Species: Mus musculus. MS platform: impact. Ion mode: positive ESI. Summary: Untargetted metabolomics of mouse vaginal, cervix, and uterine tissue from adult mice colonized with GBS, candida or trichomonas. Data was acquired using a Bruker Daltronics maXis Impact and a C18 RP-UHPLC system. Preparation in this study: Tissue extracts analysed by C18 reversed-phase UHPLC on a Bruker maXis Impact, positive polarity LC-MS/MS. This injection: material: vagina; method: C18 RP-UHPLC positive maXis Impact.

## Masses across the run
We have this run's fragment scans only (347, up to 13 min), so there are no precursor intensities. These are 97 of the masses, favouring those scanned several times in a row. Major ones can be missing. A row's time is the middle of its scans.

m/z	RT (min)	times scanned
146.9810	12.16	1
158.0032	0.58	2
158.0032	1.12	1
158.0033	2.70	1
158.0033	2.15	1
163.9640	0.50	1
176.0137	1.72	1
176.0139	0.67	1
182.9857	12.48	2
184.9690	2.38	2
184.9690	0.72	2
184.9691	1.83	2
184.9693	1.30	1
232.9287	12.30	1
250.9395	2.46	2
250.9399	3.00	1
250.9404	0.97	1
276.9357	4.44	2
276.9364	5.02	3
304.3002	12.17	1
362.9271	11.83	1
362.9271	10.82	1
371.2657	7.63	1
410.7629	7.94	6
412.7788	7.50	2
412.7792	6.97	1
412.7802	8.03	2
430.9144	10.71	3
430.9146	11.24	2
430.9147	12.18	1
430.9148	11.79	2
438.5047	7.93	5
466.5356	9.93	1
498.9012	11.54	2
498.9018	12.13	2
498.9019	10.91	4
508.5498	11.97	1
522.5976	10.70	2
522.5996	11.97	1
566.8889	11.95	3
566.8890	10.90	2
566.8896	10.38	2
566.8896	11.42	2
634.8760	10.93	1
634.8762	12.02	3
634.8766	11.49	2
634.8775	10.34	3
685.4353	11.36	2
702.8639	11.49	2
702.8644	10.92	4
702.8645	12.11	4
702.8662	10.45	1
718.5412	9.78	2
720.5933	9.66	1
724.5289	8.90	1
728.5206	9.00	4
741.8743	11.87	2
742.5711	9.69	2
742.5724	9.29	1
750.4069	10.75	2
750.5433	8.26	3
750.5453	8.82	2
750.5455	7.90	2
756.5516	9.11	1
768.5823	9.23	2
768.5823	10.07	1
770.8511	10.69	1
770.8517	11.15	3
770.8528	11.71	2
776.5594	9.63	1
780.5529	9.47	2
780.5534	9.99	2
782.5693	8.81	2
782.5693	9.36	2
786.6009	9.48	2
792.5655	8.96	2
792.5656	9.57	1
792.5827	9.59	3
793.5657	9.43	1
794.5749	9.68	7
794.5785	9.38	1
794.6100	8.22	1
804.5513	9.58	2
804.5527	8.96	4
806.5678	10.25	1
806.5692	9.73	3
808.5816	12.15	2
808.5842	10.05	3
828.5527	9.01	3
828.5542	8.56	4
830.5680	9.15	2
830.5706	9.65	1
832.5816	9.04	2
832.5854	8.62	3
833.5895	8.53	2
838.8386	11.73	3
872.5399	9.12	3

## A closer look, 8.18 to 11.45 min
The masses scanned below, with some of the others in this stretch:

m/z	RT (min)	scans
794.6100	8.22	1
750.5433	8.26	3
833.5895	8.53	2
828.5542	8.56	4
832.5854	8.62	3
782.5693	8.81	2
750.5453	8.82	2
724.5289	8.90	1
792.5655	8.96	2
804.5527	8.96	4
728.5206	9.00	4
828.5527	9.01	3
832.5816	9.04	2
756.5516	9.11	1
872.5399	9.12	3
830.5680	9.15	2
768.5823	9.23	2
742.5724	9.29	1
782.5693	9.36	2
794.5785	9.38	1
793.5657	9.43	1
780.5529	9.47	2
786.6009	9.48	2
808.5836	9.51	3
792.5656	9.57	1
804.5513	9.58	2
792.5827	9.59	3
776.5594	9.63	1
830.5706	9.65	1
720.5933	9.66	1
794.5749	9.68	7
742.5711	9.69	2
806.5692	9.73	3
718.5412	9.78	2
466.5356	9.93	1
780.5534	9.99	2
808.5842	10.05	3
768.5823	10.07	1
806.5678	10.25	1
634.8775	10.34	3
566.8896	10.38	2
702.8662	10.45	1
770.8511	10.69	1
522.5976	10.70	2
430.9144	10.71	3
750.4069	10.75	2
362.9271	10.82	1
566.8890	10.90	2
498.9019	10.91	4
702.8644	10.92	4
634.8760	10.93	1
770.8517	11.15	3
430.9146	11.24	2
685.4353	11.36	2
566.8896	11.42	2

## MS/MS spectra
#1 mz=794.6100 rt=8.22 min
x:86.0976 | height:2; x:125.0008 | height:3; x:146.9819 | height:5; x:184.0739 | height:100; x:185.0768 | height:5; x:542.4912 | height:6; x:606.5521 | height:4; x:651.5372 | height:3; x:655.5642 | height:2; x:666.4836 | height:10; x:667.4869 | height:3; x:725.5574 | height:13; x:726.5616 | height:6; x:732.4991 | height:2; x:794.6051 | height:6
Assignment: C46H85NO7P+; most likely C46H84NO7P as [M+H]+. No structure assigned.
Annotated peaks:
  m/z 794.6051 precursor
  m/z 666.4836 C38H69NO6P+ (C8H16O lost)
  m/z 184.0739 C5H15NO4P+

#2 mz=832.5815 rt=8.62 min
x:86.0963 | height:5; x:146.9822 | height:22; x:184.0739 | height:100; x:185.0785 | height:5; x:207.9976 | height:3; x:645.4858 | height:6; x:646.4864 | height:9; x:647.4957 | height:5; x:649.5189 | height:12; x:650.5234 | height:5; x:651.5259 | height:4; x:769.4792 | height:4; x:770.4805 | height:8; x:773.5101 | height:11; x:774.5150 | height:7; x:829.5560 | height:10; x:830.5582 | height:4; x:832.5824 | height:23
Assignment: Tentative composition C46H84NNaO8P+. Likely class: Glycerophospholipids.
Annotated peaks:
  m/z 832.5824 precursor
  m/z 773.5101 C43H75NaO8P+ (C3H9N lost)
  m/z 146.9822 C2H5NaO4P+
  m/z 86.0963 C5H12N+

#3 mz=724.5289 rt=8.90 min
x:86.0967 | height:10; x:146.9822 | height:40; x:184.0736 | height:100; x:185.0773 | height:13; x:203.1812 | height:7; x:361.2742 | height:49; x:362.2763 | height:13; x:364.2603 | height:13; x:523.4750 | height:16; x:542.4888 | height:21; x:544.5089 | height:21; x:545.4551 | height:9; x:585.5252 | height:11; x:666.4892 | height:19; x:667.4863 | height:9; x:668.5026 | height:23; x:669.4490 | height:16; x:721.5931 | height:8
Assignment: Tentative composition C41H75NO7P+.
Annotated peaks:
  m/z 668.5026 C38H71NO6P+ (C3H4O lost)
  m/z 666.4892 C38H69NO6P+ (C3H6O lost)
  m/z 585.5252 C39H69O3+ (C2H6NO4P lost)
  m/z 545.4551 C35H61O4+ (C6H14NO3P lost)
  m/z 544.5089 C36H66NO2+ (C5H9O5P lost)
  m/z 523.4750 C33H63O4+
  m/z 364.2603 C18H39NO4P+
  m/z 361.2742 C23H37O3+
  m/z 184.0736 C5H15NO4P+
  m/z 86.0967 C5H12N+

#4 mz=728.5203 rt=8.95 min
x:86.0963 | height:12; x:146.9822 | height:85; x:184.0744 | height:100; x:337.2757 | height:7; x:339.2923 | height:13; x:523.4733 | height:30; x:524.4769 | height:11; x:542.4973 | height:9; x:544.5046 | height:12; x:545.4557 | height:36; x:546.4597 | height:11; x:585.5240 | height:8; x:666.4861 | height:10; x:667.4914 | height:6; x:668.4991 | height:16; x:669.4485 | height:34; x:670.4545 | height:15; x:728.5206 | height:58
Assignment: Tentative composition C38H76NNaO8P+.
Annotated peaks:
  m/z 728.5206 precursor
  m/z 669.4485 C35H67NaO8P+ (C3H9N lost)
  m/z 668.4991 C36H72NNaO6P+ (C2H4O2 lost)
  m/z 585.5240 C37H70NaO3+ (CH6NO5P lost)
  m/z 337.2757 C21H37O3+
  m/z 146.9822 C2H5NaO4P+
  m/z 86.0963 C5H12N+

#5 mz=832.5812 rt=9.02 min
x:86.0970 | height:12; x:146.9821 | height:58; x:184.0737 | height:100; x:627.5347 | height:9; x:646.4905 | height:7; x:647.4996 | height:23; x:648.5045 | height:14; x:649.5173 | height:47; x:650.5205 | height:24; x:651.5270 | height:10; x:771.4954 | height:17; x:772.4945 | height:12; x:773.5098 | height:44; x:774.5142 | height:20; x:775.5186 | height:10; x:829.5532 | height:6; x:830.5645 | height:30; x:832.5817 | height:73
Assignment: Tentative composition C46H84NNaO8P+.
Annotated peaks:
  m/z 832.5817 precursor
  m/z 773.5098 C43H75NaO8P+ (C3H9N lost)
  m/z 146.9821 C2H5NaO4P+
  m/z 86.0970 C5H12N+

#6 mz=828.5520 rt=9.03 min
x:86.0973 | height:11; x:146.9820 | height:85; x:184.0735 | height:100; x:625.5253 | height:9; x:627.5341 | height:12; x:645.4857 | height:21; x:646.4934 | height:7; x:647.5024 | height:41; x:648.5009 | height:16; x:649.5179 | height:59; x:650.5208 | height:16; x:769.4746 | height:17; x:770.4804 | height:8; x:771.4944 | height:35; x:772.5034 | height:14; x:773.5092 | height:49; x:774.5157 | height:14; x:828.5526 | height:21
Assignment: Tentative composition C46H80NNaO8P+.
Annotated peaks:
  m/z 828.5526 precursor
  m/z 771.4944 C43H73NaO8P+ (C3H7N lost)
  m/z 769.4746 C43H71NaO8P+ (C3H9N lost)
  m/z 146.9820 C2H5NaO4P+
  m/z 86.0973 C5H12N+

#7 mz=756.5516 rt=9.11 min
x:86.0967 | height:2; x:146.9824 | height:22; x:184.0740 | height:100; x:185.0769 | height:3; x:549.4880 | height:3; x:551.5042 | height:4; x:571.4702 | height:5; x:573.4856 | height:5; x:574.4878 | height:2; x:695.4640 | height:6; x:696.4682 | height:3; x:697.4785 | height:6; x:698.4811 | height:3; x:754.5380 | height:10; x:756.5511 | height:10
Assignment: C42H79NO8P+; most likely C42H78NO8P as [M+H]+. No structure assigned.
Annotated peaks:
  m/z 756.5511 precursor
  m/z 697.4785 C39H70O8P+ (C3H9N lost)
  m/z 573.4856 C37H65O4+ (C5H14NO4P lost)
  m/z 571.4702 C37H63O4+
  m/z 551.5042 C35H67O4+
  m/z 184.0740 C5H15NO4P+

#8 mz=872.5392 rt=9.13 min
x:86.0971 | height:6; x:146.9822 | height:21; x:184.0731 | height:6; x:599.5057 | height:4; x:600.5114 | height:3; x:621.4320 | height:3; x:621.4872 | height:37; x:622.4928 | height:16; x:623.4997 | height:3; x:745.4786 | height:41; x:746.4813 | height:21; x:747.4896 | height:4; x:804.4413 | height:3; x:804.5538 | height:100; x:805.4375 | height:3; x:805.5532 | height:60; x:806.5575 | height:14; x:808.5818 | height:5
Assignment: Tentative composition C47H80NNaO10P+. Another ion of the same compound would help confirm this.
Annotated peaks:
  m/z 146.9822 C2H5NaO4P+
  m/z 86.0971 C5H12N+

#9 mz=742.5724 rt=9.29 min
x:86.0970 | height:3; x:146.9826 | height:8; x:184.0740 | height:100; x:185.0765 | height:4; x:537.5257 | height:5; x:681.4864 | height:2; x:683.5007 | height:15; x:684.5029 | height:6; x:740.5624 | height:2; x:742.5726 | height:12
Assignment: Probably PC O-34:3, C42H80NO7P, as [M+H]+.
Annotated peaks:
  m/z 742.5726 precursor
  m/z 683.5007 C39H72O7P+ (C3H9N lost)
  m/z 537.5257 C35H69O3+
  m/z 184.0740 C5H15NO4P+

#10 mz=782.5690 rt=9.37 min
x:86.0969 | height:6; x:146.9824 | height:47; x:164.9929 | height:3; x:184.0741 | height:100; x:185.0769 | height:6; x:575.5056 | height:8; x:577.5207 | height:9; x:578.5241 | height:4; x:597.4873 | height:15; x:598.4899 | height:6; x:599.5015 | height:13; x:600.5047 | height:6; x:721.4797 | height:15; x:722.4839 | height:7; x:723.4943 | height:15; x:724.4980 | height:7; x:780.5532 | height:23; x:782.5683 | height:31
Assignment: Tentative composition C42H82NNaO8P+. Likely class: Glycerophospholipids.
Annotated peaks:
  m/z 782.5683 precursor
  m/z 723.4943 C39H73NaO8P+ (C3H9N lost)
  m/z 146.9824 C2H5NaO4P+
  m/z 86.0969 C5H12N+

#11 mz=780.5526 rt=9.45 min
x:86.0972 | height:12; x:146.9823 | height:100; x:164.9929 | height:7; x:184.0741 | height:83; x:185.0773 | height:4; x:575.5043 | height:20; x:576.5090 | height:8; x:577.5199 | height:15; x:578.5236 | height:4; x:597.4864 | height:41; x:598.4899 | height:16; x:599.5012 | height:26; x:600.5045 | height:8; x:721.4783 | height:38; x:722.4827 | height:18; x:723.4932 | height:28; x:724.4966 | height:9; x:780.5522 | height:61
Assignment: Tentatively the lipid PC 34:2 (C42H80NO8P, [M+Na]+).
Annotated peaks:
  m/z 780.5522 precursor
  m/z 723.4932 C39H73NaO8P+ (C3H7N lost)
  m/z 721.4783 C39H71NaO8P+ (C3H9N lost)
  m/z 164.9929 C2H7NaO5P+
  m/z 146.9823 C2H5NaO4P+
  m/z 86.0972 C5H12N+

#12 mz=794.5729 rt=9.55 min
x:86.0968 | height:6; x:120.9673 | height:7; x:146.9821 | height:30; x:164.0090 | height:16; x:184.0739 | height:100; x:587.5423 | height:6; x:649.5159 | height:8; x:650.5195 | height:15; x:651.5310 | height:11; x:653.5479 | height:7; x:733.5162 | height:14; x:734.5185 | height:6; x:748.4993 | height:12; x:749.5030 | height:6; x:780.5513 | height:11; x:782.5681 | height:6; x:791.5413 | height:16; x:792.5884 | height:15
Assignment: Tentative composition C45H81NO8P+. This scan alone may not settle the call.
Annotated peaks:
  m/z 780.5513 C44H79NO8P+ (CH2 lost)
  m/z 733.5162 C43H74O7P+ (C2H7NO lost)
  m/z 587.5423 C39H71O3+
  m/z 184.0739 C5H15NO4P+
  m/z 86.0968 C5H12N+

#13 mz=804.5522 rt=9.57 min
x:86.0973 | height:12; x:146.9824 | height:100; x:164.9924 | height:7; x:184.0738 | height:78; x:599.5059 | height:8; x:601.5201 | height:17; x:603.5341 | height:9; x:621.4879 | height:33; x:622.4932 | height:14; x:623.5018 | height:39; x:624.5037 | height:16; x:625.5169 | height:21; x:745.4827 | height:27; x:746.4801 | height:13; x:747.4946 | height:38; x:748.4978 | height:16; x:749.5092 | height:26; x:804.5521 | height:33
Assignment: Tentative composition C46H79NO8P+. Likely class: Glycerophospholipids. This scan alone may not settle the call.
Annotated peaks:
  m/z 804.5521 precursor
  m/z 749.5092 C43H74O8P+ (C3H5N lost)
  m/z 747.4946 C43H72O8P+ (C3H7N lost)
  m/z 746.4801 C42H69NO8P+ (C4H10 lost)
  m/z 745.4827 C43H70O8P+ (C3H9N lost)
  m/z 603.5341 C39H71O4+
  m/z 601.5201 C39H69O4+
  m/z 599.5059 C39H67O4+
  m/z 184.0738 C5H15NO4P+
  m/z 86.0973 C5H12N+

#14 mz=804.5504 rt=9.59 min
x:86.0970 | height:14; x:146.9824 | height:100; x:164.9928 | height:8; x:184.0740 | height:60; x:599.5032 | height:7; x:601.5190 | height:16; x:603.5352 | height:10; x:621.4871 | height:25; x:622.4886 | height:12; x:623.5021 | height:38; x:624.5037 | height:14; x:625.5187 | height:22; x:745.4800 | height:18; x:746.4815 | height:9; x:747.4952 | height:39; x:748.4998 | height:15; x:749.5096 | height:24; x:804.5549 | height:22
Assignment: Tentative composition C44H80NNaO8P+.
Annotated peaks:
  m/z 804.5549 precursor
  m/z 747.4952 C41H73NaO8P+ (C3H7N lost)
  m/z 745.4800 C41H71NaO8P+ (C3H9N lost)
  m/z 164.9928 C2H7NaO5P+
  m/z 146.9824 C2H5NaO4P+
  m/z 86.0970 C5H12N+

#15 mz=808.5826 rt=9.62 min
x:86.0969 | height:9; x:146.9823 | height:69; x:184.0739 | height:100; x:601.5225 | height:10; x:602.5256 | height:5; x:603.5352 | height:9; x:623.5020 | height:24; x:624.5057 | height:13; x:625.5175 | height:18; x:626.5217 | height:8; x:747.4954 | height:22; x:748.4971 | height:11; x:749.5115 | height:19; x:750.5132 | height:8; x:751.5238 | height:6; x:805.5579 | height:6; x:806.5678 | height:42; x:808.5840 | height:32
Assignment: Tentative composition C44H84NNaO8P+.
Annotated peaks:
  m/z 808.5840 precursor
  m/z 751.5238 C41H77NaO8P+ (C3H7N lost)
  m/z 749.5115 C41H75NaO8P+ (C3H9N lost)
  m/z 146.9823 C2H5NaO4P+
  m/z 86.0969 C5H12N+

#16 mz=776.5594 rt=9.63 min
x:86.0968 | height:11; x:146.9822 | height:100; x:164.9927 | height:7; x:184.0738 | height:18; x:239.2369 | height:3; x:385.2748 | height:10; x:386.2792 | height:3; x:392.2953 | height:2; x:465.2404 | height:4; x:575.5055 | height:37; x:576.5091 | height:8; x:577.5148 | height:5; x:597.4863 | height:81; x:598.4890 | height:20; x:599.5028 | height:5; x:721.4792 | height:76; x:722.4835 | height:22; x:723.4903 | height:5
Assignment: Tentative composition C45H79NO7P+. Some main peaks are unassigned, so the spectrum may be mixed.

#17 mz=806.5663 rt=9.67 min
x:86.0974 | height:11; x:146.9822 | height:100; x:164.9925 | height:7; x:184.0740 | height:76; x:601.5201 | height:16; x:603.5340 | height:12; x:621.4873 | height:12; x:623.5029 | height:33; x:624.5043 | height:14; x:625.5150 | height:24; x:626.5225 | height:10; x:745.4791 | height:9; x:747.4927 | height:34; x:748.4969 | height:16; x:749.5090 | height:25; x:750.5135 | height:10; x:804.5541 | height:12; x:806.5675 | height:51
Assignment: The ion is C46H81NO8P+.
Annotated peaks:
  m/z 806.5675 precursor
  m/z 749.5090 C43H74O8P+ (C3H7N lost)
  m/z 747.4927 C43H72O8P+ (C3H9N lost)
  m/z 603.5340 C39H71O4+
  m/z 601.5201 C39H69O4+
  m/z 184.0740 C5H15NO4P+
  m/z 86.0974 C5H12N+

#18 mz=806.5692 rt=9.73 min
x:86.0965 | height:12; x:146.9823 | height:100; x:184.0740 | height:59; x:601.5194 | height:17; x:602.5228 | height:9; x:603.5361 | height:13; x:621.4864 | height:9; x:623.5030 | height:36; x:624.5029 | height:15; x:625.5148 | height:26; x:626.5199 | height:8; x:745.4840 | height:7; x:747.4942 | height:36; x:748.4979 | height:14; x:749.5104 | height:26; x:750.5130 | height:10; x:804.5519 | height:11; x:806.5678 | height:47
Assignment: The ion is C46H81NO8P+.
Annotated peaks:
  m/z 806.5678 precursor
  m/z 749.5104 C43H74O8P+ (C3H7N lost)
  m/z 747.4942 C43H72O8P+ (C3H9N lost)
  m/z 603.5361 C39H71O4+
  m/z 601.5194 C39H69O4+
  m/z 184.0740 C5H15NO4P+
  m/z 86.0965 C5H12N+

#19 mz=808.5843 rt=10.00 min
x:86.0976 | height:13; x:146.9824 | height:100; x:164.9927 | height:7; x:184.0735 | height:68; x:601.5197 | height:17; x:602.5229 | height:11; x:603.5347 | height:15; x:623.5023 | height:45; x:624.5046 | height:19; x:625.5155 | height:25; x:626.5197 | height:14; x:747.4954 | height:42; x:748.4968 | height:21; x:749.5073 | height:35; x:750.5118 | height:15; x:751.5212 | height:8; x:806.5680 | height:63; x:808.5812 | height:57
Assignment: Tentative composition C44H84NNaO8P+. Likely class: Glycerophospholipids.
Annotated peaks:
  m/z 808.5812 precursor
  m/z 751.5212 C41H77NaO8P+ (C3H7N lost)
  m/z 749.5073 C41H75NaO8P+ (C3H9N lost)
  m/z 164.9927 C2H7NaO5P+
  m/z 146.9824 C2H5NaO4P+
  m/z 86.0976 C5H12N+

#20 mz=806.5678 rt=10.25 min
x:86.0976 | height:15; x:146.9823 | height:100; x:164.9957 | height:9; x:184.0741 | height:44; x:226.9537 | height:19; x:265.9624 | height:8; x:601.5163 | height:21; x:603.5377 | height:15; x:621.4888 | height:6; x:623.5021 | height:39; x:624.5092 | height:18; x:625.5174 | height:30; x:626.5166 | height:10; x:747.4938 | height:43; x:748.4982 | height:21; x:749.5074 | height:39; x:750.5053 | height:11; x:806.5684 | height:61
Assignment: Tentative composition C44H82NNaO8P+.
Annotated peaks:
  m/z 806.5684 precursor
  m/z 750.5053 C40H74NNaO8P+ (C4H8 lost)
  m/z 749.5074 C41H75NaO8P+ (C3H7N lost)
  m/z 747.4938 C41H73NaO8P+ (C3H9N lost)
  m/z 603.5377 C39H71O4+
  m/z 146.9823 C2H5NaO4P+
  m/z 86.0976 C5H12N+

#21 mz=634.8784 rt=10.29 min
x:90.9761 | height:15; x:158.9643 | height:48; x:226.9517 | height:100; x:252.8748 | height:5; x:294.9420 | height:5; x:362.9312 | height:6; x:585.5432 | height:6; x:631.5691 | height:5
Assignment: Likely salt cluster ion.

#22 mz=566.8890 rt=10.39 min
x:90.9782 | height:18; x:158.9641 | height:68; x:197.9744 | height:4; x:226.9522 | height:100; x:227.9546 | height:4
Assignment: Likely salt cluster ion.

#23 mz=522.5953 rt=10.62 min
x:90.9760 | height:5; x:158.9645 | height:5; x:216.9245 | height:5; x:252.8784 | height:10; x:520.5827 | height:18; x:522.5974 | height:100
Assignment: Tentative composition C36H76N+.

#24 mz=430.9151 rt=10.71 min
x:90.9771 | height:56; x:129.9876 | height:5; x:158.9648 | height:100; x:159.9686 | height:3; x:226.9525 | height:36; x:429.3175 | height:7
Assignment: Likely salt cluster ion.

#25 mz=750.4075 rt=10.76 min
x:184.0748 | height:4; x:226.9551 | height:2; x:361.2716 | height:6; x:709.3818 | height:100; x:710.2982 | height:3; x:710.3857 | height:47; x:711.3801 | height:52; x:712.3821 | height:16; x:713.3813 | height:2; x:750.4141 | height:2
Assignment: Candidate ion formulas, none certain: C39H60NO13+ 0.21. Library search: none.

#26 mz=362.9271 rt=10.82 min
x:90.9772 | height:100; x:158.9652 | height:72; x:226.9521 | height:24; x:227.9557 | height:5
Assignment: Likely salt cluster ion.

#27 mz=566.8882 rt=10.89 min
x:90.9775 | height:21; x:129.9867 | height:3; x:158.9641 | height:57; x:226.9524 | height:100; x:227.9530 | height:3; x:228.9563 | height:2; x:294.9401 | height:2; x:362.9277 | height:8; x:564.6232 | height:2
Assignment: Likely salt cluster ion.

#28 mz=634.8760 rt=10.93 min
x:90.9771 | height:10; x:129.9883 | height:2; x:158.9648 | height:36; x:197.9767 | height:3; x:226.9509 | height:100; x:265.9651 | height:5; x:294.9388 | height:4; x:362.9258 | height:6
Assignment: Likely salt cluster ion.

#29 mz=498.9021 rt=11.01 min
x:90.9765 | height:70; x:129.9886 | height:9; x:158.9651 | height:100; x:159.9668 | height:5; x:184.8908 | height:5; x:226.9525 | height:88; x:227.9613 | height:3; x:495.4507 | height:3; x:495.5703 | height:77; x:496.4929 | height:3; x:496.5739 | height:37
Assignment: Likely salt cluster ion.

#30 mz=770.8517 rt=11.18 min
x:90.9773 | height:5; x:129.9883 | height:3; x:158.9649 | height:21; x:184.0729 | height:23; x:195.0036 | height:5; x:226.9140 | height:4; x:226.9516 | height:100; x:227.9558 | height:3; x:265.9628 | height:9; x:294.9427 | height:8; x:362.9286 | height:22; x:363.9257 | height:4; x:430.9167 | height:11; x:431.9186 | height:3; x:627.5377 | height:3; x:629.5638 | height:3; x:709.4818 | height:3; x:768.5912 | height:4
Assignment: Likely salt cluster ion. This scan alone may not settle the call.

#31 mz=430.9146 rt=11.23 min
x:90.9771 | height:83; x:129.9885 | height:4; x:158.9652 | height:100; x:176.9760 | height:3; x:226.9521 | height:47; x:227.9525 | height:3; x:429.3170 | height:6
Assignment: Likely salt cluster ion.

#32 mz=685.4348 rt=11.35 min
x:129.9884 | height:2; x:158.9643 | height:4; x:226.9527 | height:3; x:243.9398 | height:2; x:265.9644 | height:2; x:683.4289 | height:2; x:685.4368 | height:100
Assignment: The ion is C42H63NaO4P+. Another ion of the same compound would help confirm this.

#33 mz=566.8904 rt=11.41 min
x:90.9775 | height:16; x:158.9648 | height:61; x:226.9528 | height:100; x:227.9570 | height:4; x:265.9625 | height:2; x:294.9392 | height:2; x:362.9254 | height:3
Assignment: Likely salt cluster ion.

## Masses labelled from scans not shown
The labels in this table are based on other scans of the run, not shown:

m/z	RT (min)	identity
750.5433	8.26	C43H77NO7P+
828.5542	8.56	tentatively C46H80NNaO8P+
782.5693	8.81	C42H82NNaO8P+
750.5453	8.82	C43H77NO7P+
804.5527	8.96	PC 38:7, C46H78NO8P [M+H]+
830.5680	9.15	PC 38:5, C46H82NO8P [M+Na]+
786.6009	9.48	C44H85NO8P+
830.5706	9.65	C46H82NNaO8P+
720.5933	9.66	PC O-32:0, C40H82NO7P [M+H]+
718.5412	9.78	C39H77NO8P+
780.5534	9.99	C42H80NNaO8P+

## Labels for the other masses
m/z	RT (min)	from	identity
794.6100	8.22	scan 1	probably C46H84NO7P [M+H]+
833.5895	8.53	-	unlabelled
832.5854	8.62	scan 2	tentatively C46H84NNaO8P+
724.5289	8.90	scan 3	tentatively C41H75NO7P+
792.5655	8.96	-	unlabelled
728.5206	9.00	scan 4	tentatively C38H76NNaO8P+
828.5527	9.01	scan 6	tentatively C46H80NNaO8P+
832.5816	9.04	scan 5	tentatively C46H84NNaO8P+
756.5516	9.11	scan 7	probably C42H78NO8P [M+H]+
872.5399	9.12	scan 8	tentatively C47H80NNaO10P+
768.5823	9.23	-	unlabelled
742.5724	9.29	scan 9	likely PC O-34:3, C42H80NO7P [M+H]+
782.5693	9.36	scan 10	tentatively C42H82NNaO8P+
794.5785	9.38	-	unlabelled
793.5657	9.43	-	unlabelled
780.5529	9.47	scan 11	tentatively PC 34:2, C42H80NO8P [M+Na]+
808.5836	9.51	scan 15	tentatively C44H84NNaO8P+
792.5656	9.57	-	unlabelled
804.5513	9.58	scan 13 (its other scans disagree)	tentatively C46H79NO8P+
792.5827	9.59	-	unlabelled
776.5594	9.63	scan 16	tentatively C45H79NO7P+ (the spectrum may be mixed)
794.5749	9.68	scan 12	tentatively C45H81NO8P+
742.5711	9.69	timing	probably [M+Na]+ of the molecule that gives 720.5933 (PC O-32:0)
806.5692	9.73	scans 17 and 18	C46H81NO8P+
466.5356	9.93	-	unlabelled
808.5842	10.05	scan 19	tentatively C44H84NNaO8P+
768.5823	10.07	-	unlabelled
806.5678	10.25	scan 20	tentatively C44H82NNaO8P+
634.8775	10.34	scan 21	probably a salt cluster ion
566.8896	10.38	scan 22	probably a salt cluster ion
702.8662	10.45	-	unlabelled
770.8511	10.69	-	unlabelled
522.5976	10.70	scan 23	tentatively C36H76N+
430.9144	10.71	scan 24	probably a salt cluster ion
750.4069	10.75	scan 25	unlabelled
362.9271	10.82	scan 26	probably a salt cluster ion
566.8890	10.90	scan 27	probably a salt cluster ion
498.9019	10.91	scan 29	probably a salt cluster ion
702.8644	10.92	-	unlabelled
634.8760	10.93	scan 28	probably a salt cluster ion
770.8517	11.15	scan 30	probably a salt cluster ion
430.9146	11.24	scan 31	probably a salt cluster ion
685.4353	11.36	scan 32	probably C42H63NaO4P+
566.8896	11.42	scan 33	probably a salt cluster ion

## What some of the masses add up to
- At 9.66 min, 2 masses probably come from one molecule, PC O-32:0 (C40H82NO7P): 720.5933 [M+H]+ and 742.5711 [M+Na]+.